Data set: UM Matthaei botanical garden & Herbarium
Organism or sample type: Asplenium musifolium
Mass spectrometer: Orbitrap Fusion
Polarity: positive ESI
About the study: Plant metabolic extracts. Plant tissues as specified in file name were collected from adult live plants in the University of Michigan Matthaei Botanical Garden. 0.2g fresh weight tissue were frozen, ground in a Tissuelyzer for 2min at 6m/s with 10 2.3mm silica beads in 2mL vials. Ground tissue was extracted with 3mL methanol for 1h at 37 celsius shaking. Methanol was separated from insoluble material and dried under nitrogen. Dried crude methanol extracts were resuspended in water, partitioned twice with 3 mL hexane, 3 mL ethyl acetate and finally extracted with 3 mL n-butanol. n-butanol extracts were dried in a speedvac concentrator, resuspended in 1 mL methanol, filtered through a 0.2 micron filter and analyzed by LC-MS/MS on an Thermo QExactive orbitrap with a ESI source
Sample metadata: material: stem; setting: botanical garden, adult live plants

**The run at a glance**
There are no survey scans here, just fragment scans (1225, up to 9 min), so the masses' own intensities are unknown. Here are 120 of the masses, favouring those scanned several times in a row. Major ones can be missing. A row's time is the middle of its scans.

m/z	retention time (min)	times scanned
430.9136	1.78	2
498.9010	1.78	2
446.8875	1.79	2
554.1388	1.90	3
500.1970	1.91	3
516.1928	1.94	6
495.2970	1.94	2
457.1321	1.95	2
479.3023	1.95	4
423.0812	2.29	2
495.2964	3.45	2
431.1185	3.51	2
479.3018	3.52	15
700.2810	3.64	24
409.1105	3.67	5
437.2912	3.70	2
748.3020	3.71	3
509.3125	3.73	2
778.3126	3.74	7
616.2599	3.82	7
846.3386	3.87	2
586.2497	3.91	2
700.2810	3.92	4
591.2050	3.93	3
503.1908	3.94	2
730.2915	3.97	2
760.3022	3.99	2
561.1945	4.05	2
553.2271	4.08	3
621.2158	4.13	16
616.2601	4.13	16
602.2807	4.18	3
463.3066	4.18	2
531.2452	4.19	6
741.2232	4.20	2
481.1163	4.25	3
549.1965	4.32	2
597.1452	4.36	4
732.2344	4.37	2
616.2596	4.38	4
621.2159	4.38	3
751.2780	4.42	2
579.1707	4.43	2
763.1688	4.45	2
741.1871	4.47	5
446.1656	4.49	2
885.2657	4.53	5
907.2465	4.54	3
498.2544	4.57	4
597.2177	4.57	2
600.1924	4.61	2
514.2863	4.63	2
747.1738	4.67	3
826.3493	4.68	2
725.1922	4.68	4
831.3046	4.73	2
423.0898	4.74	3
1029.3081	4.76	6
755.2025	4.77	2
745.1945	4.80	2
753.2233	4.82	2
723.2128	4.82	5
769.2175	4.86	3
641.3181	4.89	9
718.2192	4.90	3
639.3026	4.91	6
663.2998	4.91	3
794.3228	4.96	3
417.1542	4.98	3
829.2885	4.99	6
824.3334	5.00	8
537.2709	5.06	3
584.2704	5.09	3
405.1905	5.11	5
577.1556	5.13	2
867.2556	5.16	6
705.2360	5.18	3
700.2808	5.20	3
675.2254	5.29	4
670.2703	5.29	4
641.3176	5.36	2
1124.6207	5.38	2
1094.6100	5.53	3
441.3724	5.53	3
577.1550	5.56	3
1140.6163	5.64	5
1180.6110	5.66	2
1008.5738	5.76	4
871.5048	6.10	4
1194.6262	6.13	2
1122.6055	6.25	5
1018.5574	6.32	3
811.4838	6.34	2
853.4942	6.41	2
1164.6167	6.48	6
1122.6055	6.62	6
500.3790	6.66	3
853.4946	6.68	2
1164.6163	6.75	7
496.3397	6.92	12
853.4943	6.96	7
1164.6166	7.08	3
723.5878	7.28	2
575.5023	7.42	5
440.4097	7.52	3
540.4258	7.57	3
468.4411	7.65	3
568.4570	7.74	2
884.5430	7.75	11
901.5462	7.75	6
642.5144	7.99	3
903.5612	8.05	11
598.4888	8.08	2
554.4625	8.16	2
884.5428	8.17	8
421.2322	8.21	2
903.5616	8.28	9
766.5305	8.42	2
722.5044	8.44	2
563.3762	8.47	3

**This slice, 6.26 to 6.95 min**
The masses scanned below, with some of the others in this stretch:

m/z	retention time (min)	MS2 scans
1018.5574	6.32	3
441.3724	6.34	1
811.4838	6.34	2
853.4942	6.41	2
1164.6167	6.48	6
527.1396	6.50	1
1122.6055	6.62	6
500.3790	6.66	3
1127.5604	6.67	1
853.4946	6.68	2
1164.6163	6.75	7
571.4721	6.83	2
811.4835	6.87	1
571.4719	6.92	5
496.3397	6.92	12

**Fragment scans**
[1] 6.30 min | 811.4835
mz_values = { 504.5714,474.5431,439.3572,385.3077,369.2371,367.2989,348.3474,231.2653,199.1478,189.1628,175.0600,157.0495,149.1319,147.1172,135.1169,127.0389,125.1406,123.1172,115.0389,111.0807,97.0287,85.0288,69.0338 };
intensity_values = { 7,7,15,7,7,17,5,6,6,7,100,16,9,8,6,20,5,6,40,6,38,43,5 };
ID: Likely formula C43H70O14 ([M+H]+, ion C43H71O14+).
Annotated peaks: 439.3572: C30H47O2+; 367.2989: C26H39O+; 199.1478: C15H19+; 175.0600: C7H11O5+; 157.0495: C7H9O4+; 149.1319: C11H17+; 147.1172: C11H15+; 135.1169: C10H15+; 127.0389: C6H7O3+; 123.1172: C9H15+; 115.0389: C5H7O3+; 111.0807: C7H11O+; 97.0287: C5H5O2+; 85.0288: C4H5O2+; 69.0338: C4H5O+

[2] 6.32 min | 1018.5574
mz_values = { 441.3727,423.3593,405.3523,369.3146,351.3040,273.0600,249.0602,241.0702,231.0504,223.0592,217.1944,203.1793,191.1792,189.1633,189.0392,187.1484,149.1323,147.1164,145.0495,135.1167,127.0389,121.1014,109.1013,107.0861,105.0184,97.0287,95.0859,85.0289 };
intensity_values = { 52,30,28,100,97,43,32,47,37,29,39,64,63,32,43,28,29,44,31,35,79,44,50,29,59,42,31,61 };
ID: Likely formula C50H80O20 ([M+NH4]+, ion C50H84NO20+).
Annotated peaks: 441.3727: C30H49O2+; 405.3523: C30H45+; 369.3146: C26H41O+; 351.3040: C26H39+; 273.0600: C11H13O8+; 249.0602: C9H13O8+; 241.0702: C11H13O6+; 231.0504: C9H11O7+; 223.0592: C11H11O5+; 217.1944: C16H25+; 203.1793: C15H23+; 191.1792: C14H23+; 189.1633: C14H21+; 189.0392: C7H9O6+; 187.1484: C14H19+; 149.1323: C11H17+; 147.1164: C11H15+; 145.0495: C6H9O4+; 135.1167: C10H15+; 127.0389: C6H7O3+; 121.1014: C9H13+; 109.1013: C8H13+; 107.0861: C8H11+; 105.0184: C3H5O4+; 97.0287: C5H5O2+; 95.0859: C7H11+; 85.0289: C4H5O2+

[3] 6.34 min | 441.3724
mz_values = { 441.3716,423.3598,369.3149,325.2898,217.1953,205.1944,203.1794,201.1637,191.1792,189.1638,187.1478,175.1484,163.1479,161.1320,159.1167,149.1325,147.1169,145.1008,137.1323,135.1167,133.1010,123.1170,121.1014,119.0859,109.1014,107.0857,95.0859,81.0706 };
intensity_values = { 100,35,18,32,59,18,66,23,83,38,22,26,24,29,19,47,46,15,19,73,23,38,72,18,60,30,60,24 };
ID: Composition C30H49O2+; not identified further. Likely class: Prenol lipids.
Annotated peaks: 441.3716: C30H49O2+ (precursor); 369.3149: C26H41O+ (loss of C4H8O); 325.2898: C24H37+ (loss of C6H12O2); 217.1953: C16H25+; 205.1944: C15H25+; 203.1794: C15H23+; 201.1637: C15H21+; 191.1792: C14H23+; 189.1638: C14H21+; 187.1478: C14H19+; 175.1484: C13H19+; 163.1479: C12H19+; 161.1320: C12H17+; 159.1167: C12H15+; 149.1325: C11H17+; 147.1169: C11H15+; 145.1008: C11H13+; 137.1323: C10H17+; 135.1167: C10H15+; 133.1010: C10H13+; 123.1170: C9H15+; 121.1014: C9H13+; 119.0859: C9H11+; 109.1014: C8H13+; 107.0857: C8H11+; 95.0859: C7H11+; 81.0706: C6H9+

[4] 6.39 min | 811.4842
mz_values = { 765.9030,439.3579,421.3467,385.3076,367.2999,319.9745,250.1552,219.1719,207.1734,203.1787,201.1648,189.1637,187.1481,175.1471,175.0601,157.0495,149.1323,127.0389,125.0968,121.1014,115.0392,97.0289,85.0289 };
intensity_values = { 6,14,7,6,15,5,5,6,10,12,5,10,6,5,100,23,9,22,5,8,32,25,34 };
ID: Likely formula C43H70O14 ([M+H]+, ion C43H71O14+).
Annotated peaks: 439.3579: C30H47O2+; 421.3467: C30H45O+; 367.2999: C26H39O+; 207.1734: C14H23O+; 203.1787: C15H23+; 201.1648: C15H21+; 189.1637: C14H21+; 187.1481: C14H19+; 175.0601: C7H11O5+; 157.0495: C7H9O4+; 149.1323: C11H17+; 127.0389: C6H7O3+; 125.0968: C8H13O+; 121.1014: C9H13+; 115.0392: C5H7O3+; 97.0289: C5H5O2+; 85.0289: C4H5O2+

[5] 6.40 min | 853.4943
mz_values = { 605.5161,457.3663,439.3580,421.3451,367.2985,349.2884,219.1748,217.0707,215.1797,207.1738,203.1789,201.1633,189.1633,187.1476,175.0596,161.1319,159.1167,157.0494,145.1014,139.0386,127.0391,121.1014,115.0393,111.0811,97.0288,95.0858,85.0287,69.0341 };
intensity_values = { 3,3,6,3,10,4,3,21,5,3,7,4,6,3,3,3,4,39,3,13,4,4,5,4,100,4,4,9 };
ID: Likely formula C45H72O15 ([M+H]+, ion C45H73O15+). Likely class: Steroids and steroid derivatives.
Annotated peaks: 439.3580: C30H47O2+; 367.2985: C26H39O+; 349.2884: C26H37+; 217.0707: C9H13O6+; 215.1797: C16H23+; 203.1789: C15H23+; 201.1633: C15H21+; 189.1633: C14H21+; 157.0494: C7H9O4+; 139.0386: C7H7O3+; 127.0391: C6H7O3+; 115.0393: C5H7O3+; 97.0288: C5H5O2+; 85.0287: C4H5O2+; 69.0341: C4H5O+

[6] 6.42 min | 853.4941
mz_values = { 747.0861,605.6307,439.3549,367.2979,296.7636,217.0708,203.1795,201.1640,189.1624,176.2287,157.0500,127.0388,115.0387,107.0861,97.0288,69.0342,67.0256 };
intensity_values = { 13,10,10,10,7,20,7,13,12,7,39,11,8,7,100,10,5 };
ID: Likely formula C45H72O15 ([M+H]+, ion C45H73O15+). Likely class: Steroids and steroid derivatives.
Annotated peaks: 439.3549: C30H47O2+; 367.2979: C26H39O+; 217.0708: C9H13O6+; 203.1795: C15H23+; 201.1640: C15H21+; 157.0500: C7H9O4+; 127.0388: C6H7O3+; 115.0387: C5H7O3+; 107.0861: C8H11+; 97.0288: C5H5O2+; 69.0342: C4H5O+

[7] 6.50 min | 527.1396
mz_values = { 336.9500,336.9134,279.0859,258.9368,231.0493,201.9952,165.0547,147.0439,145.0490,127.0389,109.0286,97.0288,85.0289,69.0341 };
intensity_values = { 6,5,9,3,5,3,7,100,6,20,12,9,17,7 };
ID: Best ion formula, uncertain: C23H27O14+.
Annotated peaks: 279.0859: C14H15O6+; 231.0493: C9H11O7+; 165.0547: C9H9O3+; 147.0439: C9H7O2+; 145.0490: C6H9O4+; 127.0389: C6H7O3+; 109.0286: C6H5O2+; 97.0288: C5H5O2+; 85.0289: C4H5O2+; 69.0341: C4H5O+

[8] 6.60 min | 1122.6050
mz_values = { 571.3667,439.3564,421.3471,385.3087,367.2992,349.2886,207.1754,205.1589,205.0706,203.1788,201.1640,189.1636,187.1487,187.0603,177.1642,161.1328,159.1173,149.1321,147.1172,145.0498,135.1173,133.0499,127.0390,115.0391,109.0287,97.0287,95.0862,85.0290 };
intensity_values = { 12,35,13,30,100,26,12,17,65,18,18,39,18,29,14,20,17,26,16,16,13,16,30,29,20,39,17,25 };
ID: Likely formula C54H88O23 ([M+NH4]+, ion C54H92NO23+).
Annotated peaks: 439.3564: C30H47O2+; 421.3471: C30H45O+; 385.3087: C26H41O2+; 367.2992: C26H39O+; 349.2886: C26H37+; 207.1754: C14H23O+; 205.1589: C14H21O+; 205.0706: C8H13O6+; 203.1788: C15H23+; 201.1640: C15H21+; 189.1636: C14H21+; 187.1487: C14H19+; 187.0603: C8H11O5+; 177.1642: C13H21+; 161.1328: C12H17+; 159.1173: C12H15+; 149.1321: C11H17+; 147.1172: C11H15+; 145.0498: C6H9O4+; 135.1173: C10H15+; 133.0499: C5H9O4+; 127.0390: C6H7O3+; 115.0391: C5H7O3+; 109.0287: C6H5O2+; 97.0287: C5H5O2+; 95.0862: C7H11+; 85.0290: C4H5O2+

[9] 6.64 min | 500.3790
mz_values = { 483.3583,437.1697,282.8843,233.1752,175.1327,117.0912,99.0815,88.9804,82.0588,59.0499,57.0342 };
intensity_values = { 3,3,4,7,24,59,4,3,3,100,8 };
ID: [M+NH4]+ of C24H50O9, probably PPG (8), CC(O)COC(C)COC(C)COC(C)COC(C)COC(C)COC(C)COC(C)CO. Likely class: Organooxygen compounds.
Possible structures for C24H50O9 [M+NH4]+ (probability): PPG (8), CC(O)COC(C)COC(C)COC(C)COC(C)COC(C)COC(C)COC(C)CO 72%; CC(O)COC(C)COC(C)COC(C)COCC(C)OCC(C)OCC(C)OCC(C)O 6%; not listed 22%
Annotated peaks: 233.1752: C12H25O4+; 175.1327: C9H19O3+; 117.0912: C6H13O2+; 59.0499: C3H7O+; 57.0342: C3H5O+

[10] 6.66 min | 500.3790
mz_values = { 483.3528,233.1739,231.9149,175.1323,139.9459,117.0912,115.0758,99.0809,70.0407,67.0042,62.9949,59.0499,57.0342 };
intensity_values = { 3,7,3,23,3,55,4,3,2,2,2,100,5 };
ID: [M+NH4]+ of C24H50O9, probably PPG (8), CC(O)COC(C)COC(C)COC(C)COC(C)COC(C)COC(C)COC(C)CO.
Possible structures for C24H50O9 [M+NH4]+ (probability): PPG (8), CC(O)COC(C)COC(C)COC(C)COC(C)COC(C)COC(C)COC(C)CO 72%; CC(O)COC(C)COC(C)COC(C)COCC(C)OCC(C)OCC(C)OCC(C)O 6%; not listed 22%
Annotated peaks: 233.1739: C12H25O4+; 175.1323: C9H19O3+; 117.0912: C6H13O2+; 115.0758: C6H11O2+; 59.0499: C3H7O+; 57.0342: C3H5O+

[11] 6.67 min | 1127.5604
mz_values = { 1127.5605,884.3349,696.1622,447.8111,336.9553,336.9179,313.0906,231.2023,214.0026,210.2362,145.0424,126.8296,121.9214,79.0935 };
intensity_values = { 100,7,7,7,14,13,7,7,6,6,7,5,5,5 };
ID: Appears at about the same time as scan 8, and the two masses fit one molecule, C54H88O23, as [M+NH4]+ there and [M+Na]+ here. That would make the ion C54H88NaO23+.

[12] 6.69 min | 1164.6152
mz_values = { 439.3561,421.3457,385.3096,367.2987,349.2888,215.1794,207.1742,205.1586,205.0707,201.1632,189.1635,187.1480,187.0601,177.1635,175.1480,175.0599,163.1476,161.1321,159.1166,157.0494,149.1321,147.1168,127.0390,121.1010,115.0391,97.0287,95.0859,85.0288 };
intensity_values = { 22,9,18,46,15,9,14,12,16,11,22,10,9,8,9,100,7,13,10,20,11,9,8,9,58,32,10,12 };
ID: Likely formula C56H90O24 ([M+NH4]+, ion C56H94NO24+).
Annotated peaks: 439.3561: C30H47O2+; 421.3457: C30H45O+; 385.3096: C26H41O2+; 367.2987: C26H39O+; 349.2888: C26H37+; 215.1794: C16H23+; 207.1742: C14H23O+; 205.1586: C14H21O+; 205.0707: C8H13O6+; 201.1632: C15H21+; 189.1635: C14H21+; 187.1480: C14H19+; 187.0601: C8H11O5+; 177.1635: C13H21+; 175.1480: C13H19+; 175.0599: C7H11O5+; 163.1476: C12H19+; 161.1321: C12H17+; 159.1166: C12H15+; 157.0494: C7H9O4+; 149.1321: C11H17+; 147.1168: C11H15+; 127.0390: C6H7O3+; 121.1010: C9H13+; 115.0391: C5H7O3+; 97.0287: C5H5O2+; 95.0859: C7H11+; 85.0288: C4H5O2+

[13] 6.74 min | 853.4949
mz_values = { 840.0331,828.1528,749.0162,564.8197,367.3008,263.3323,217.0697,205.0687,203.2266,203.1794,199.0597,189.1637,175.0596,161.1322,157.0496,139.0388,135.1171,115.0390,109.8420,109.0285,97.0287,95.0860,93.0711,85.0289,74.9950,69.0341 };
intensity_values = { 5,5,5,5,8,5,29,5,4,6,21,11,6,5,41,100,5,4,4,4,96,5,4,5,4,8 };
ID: Likely formula C45H72O15 ([M+H]+, ion C45H73O15+). Likely class: Steroids and steroid derivatives.
Annotated peaks: 367.3008: C26H39O+; 217.0697: C9H13O6+; 203.1794: C15H23+; 199.0597: C9H11O5+; 189.1637: C14H21+; 175.0596: C7H11O5+; 161.1322: C12H17+; 157.0496: C7H9O4+; 139.0388: C7H7O3+; 135.1171: C10H15+; 115.0390: C5H7O3+; 109.0285: C6H5O2+; 97.0287: C5H5O2+; 95.0860: C7H11+; 85.0289: C4H5O2+; 69.0341: C4H5O+

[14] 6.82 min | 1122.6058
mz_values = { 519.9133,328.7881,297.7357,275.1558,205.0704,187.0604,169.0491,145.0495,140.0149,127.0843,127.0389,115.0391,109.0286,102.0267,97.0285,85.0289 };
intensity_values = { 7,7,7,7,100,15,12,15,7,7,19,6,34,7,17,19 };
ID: Likely formula C54H88O23 ([M+NH4]+, ion C54H92NO23+). Likely class: Prenol lipids.
Possible structures for C54H88O23 [M+NH4]+ (probability): CC1(C)CCC2(C(=O)OC3OC(CO)C(O)C(O)C3OC3OC(CO)C(O)C(O)C3OC3OC(COC4OC(CO)C(O)C(O)C4O)C(O)C(O)C3O)CCC3(C)C(=CCC4C5(C)CCC(O)C(C)(C)C5CCC43C)C2C1 13%; Calenduloside D, CC1(C)CCC2(C(=O)OC3OC(CO)C(O)C(O)C3O)CCC3(C)C(=CCC4C5(C)CCC(OC6OC(CO)C(O)C(OC7OC(CO)C(O)C(O)C7O)C6OC6OC(CO)C(O)C(O)C6O)C(C)(C)C5CCC43C)C2C1 13%; 3-(Rha(1-2)Glu(1-2)Glu-28-Glu Hederagenin (NMR), CC1OC(OC2C(OC3C(OC4CCC5(C)C(CCC6(C)C5CC=C5C7CC(C)(C)CCC7(C(=O)OC7OC(CO)C(O)C(O)C7O)CCC56C)C4(C)CO)OC(CO)C(O)C3O)OC(CO)C(O)C2O)C(O)C(O)C1O 6%; CC1(C)CCC2(C(=O)OC3OC(COC4OC(CO)C(O)C(O)C4OC4OC(COC5OC(CO)C(O)C(O)C5O)C(O)C(O)C4O)C(O)C(O)C3O)CCC3(C)C(=CCC4C5(C)CCC(O)C(C)(C)C5CCC43C)C2C1 4%; CC1(C)CCC2(C(=O)OC3OC(COC4OC(COC5OC(CO)C(O)C(O)C5O)C(O)C(O)C4O)C(O)C(OC4OC(CO)C(O)C(O)C4O)C3O)CCC3(C)C(=CCC4C5(C)CCC(O)C(C)(C)C5CCC43C)C2C1 4%; not listed 60%
Annotated peaks: 205.0704: C8H13O6+; 187.0604: C8H11O5+; 169.0491: C8H9O4+; 145.0495: C6H9O4+; 127.0389: C6H7O3+; 115.0391: C5H7O3+; 109.0286: C6H5O2+; 97.0285: C5H5O2+; 85.0289: C4H5O2+

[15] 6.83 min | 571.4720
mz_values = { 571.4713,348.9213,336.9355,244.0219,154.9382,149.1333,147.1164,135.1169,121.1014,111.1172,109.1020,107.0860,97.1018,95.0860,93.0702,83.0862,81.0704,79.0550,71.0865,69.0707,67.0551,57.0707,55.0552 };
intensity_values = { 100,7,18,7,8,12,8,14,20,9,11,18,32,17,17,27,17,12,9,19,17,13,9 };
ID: Best ion formula, uncertain: C37H63O4+.
Annotated peaks: 571.4713: C37H63O4+ (precursor); 149.1333: C11H17+; 147.1164: C11H15+; 135.1169: C10H15+; 121.1014: C9H13+; 111.1172: C8H15+; 109.1020: C8H13+; 107.0860: C8H11+; 97.1018: C7H13+; 95.0860: C7H11+; 93.0702: C7H9+; 83.0862: C6H11+; 81.0704: C6H9+; 79.0550: C6H7+; 71.0865: C5H11+; 69.0707: C5H9+; 67.0551: C5H7+; 57.0707: C4H9+; 55.0552: C4H7+

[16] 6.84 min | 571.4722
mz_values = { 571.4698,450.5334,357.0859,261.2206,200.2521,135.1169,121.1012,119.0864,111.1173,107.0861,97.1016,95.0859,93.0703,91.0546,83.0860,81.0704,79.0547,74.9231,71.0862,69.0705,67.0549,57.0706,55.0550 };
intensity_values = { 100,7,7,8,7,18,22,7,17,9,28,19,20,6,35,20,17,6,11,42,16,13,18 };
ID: Best ion formula, uncertain: C37H63O4+.
Annotated peaks: 571.4698: C37H63O4+ (precursor); 261.2206: C18H29O+; 135.1169: C10H15+; 121.1012: C9H13+; 119.0864: C9H11+; 111.1173: C8H15+; 107.0861: C8H11+; 97.1016: C7H13+; 95.0859: C7H11+; 93.0703: C7H9+; 91.0546: C7H7+; 83.0860: C6H11+; 81.0704: C6H9+; 79.0547: C6H7+; 71.0862: C5H11+; 69.0705: C5H9+; 67.0549: C5H7+; 57.0706: C4H9+; 55.0550: C4H7+

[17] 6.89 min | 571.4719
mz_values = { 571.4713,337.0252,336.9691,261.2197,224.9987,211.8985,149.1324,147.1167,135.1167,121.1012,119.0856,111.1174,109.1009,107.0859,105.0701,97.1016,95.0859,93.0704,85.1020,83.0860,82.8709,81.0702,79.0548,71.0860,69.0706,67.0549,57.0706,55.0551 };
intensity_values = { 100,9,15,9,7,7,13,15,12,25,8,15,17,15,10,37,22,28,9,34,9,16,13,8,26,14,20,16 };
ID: Best ion formula, uncertain: C37H63O4+.
Annotated peaks: 571.4713: C37H63O4+ (precursor); 149.1324: C11H17+; 147.1167: C11H15+; 135.1167: C10H15+; 121.1012: C9H13+; 119.0856: C9H11+; 111.1174: C8H15+; 109.1009: C8H13+; 107.0859: C8H11+; 105.0701: C8H9+; 97.1016: C7H13+; 95.0859: C7H11+; 93.0704: C7H9+; 85.1020: C6H13+; 83.0860: C6H11+; 81.0702: C6H9+; 79.0548: C6H7+; 71.0860: C5H11+; 69.0706: C5H9+; 67.0549: C5H7+; 57.0706: C4H9+; 55.0551: C4H7+

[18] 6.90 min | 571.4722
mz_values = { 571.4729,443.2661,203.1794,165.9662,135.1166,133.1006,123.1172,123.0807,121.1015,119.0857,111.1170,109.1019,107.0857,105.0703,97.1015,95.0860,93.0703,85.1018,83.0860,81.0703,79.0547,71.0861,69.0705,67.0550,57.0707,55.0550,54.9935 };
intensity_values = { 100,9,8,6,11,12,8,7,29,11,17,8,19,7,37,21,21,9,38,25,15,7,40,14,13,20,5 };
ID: Best ion formula, uncertain: C37H63O4+.
Annotated peaks: 571.4729: C37H63O4+ (precursor); 203.1794: C15H23+; 135.1166: C10H15+; 133.1006: C10H13+; 123.1172: C9H15+; 123.0807: C8H11O+; 121.1015: C9H13+; 119.0857: C9H11+; 111.1170: C8H15+; 109.1019: C8H13+; 107.0857: C8H11+; 105.0703: C8H9+; 97.1015: C7H13+; 95.0860: C7H11+; 93.0703: C7H9+; 85.1018: C6H13+; 83.0860: C6H11+; 81.0703: C6H9+; 79.0547: C6H7+; 71.0861: C5H11+; 69.0705: C5H9+; 67.0550: C5H7+; 57.0707: C4H9+; 55.0550: C4H7+

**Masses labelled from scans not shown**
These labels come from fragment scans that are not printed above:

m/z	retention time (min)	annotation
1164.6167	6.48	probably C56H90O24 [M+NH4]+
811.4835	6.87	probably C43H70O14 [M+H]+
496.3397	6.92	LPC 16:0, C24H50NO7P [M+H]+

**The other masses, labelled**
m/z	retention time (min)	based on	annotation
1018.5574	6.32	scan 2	probably C50H80O20 [M+NH4]+
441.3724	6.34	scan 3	C30H49O2+
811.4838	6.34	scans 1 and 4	probably C43H70O14 [M+H]+
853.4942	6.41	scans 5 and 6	probably C45H72O15 [M+H]+
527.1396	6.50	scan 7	tentatively C23H27O14+
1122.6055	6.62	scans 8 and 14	probably C54H88O23 [M+NH4]+
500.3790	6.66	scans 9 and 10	likely PPG (8), C24H50O9 [M+NH4]+, usually a lab contaminant
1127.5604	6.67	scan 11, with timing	probably [M+Na]+ of the molecule that gives 1122.6055 (C54H88O23)
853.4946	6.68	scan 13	probably C45H72O15 [M+H]+
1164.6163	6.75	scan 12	probably C56H90O24 [M+NH4]+
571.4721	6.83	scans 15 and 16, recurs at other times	tentatively C37H63O4+ (perhaps background, or a peak's tail)
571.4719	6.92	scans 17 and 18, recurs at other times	tentatively C37H63O4+ (perhaps background, or a peak's tail)

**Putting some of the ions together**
- At 6.62 min, 2 masses probably come from one molecule, C54H88O23: 1122.6055 [M+NH4]+ and 1127.5604 [M+Na]+.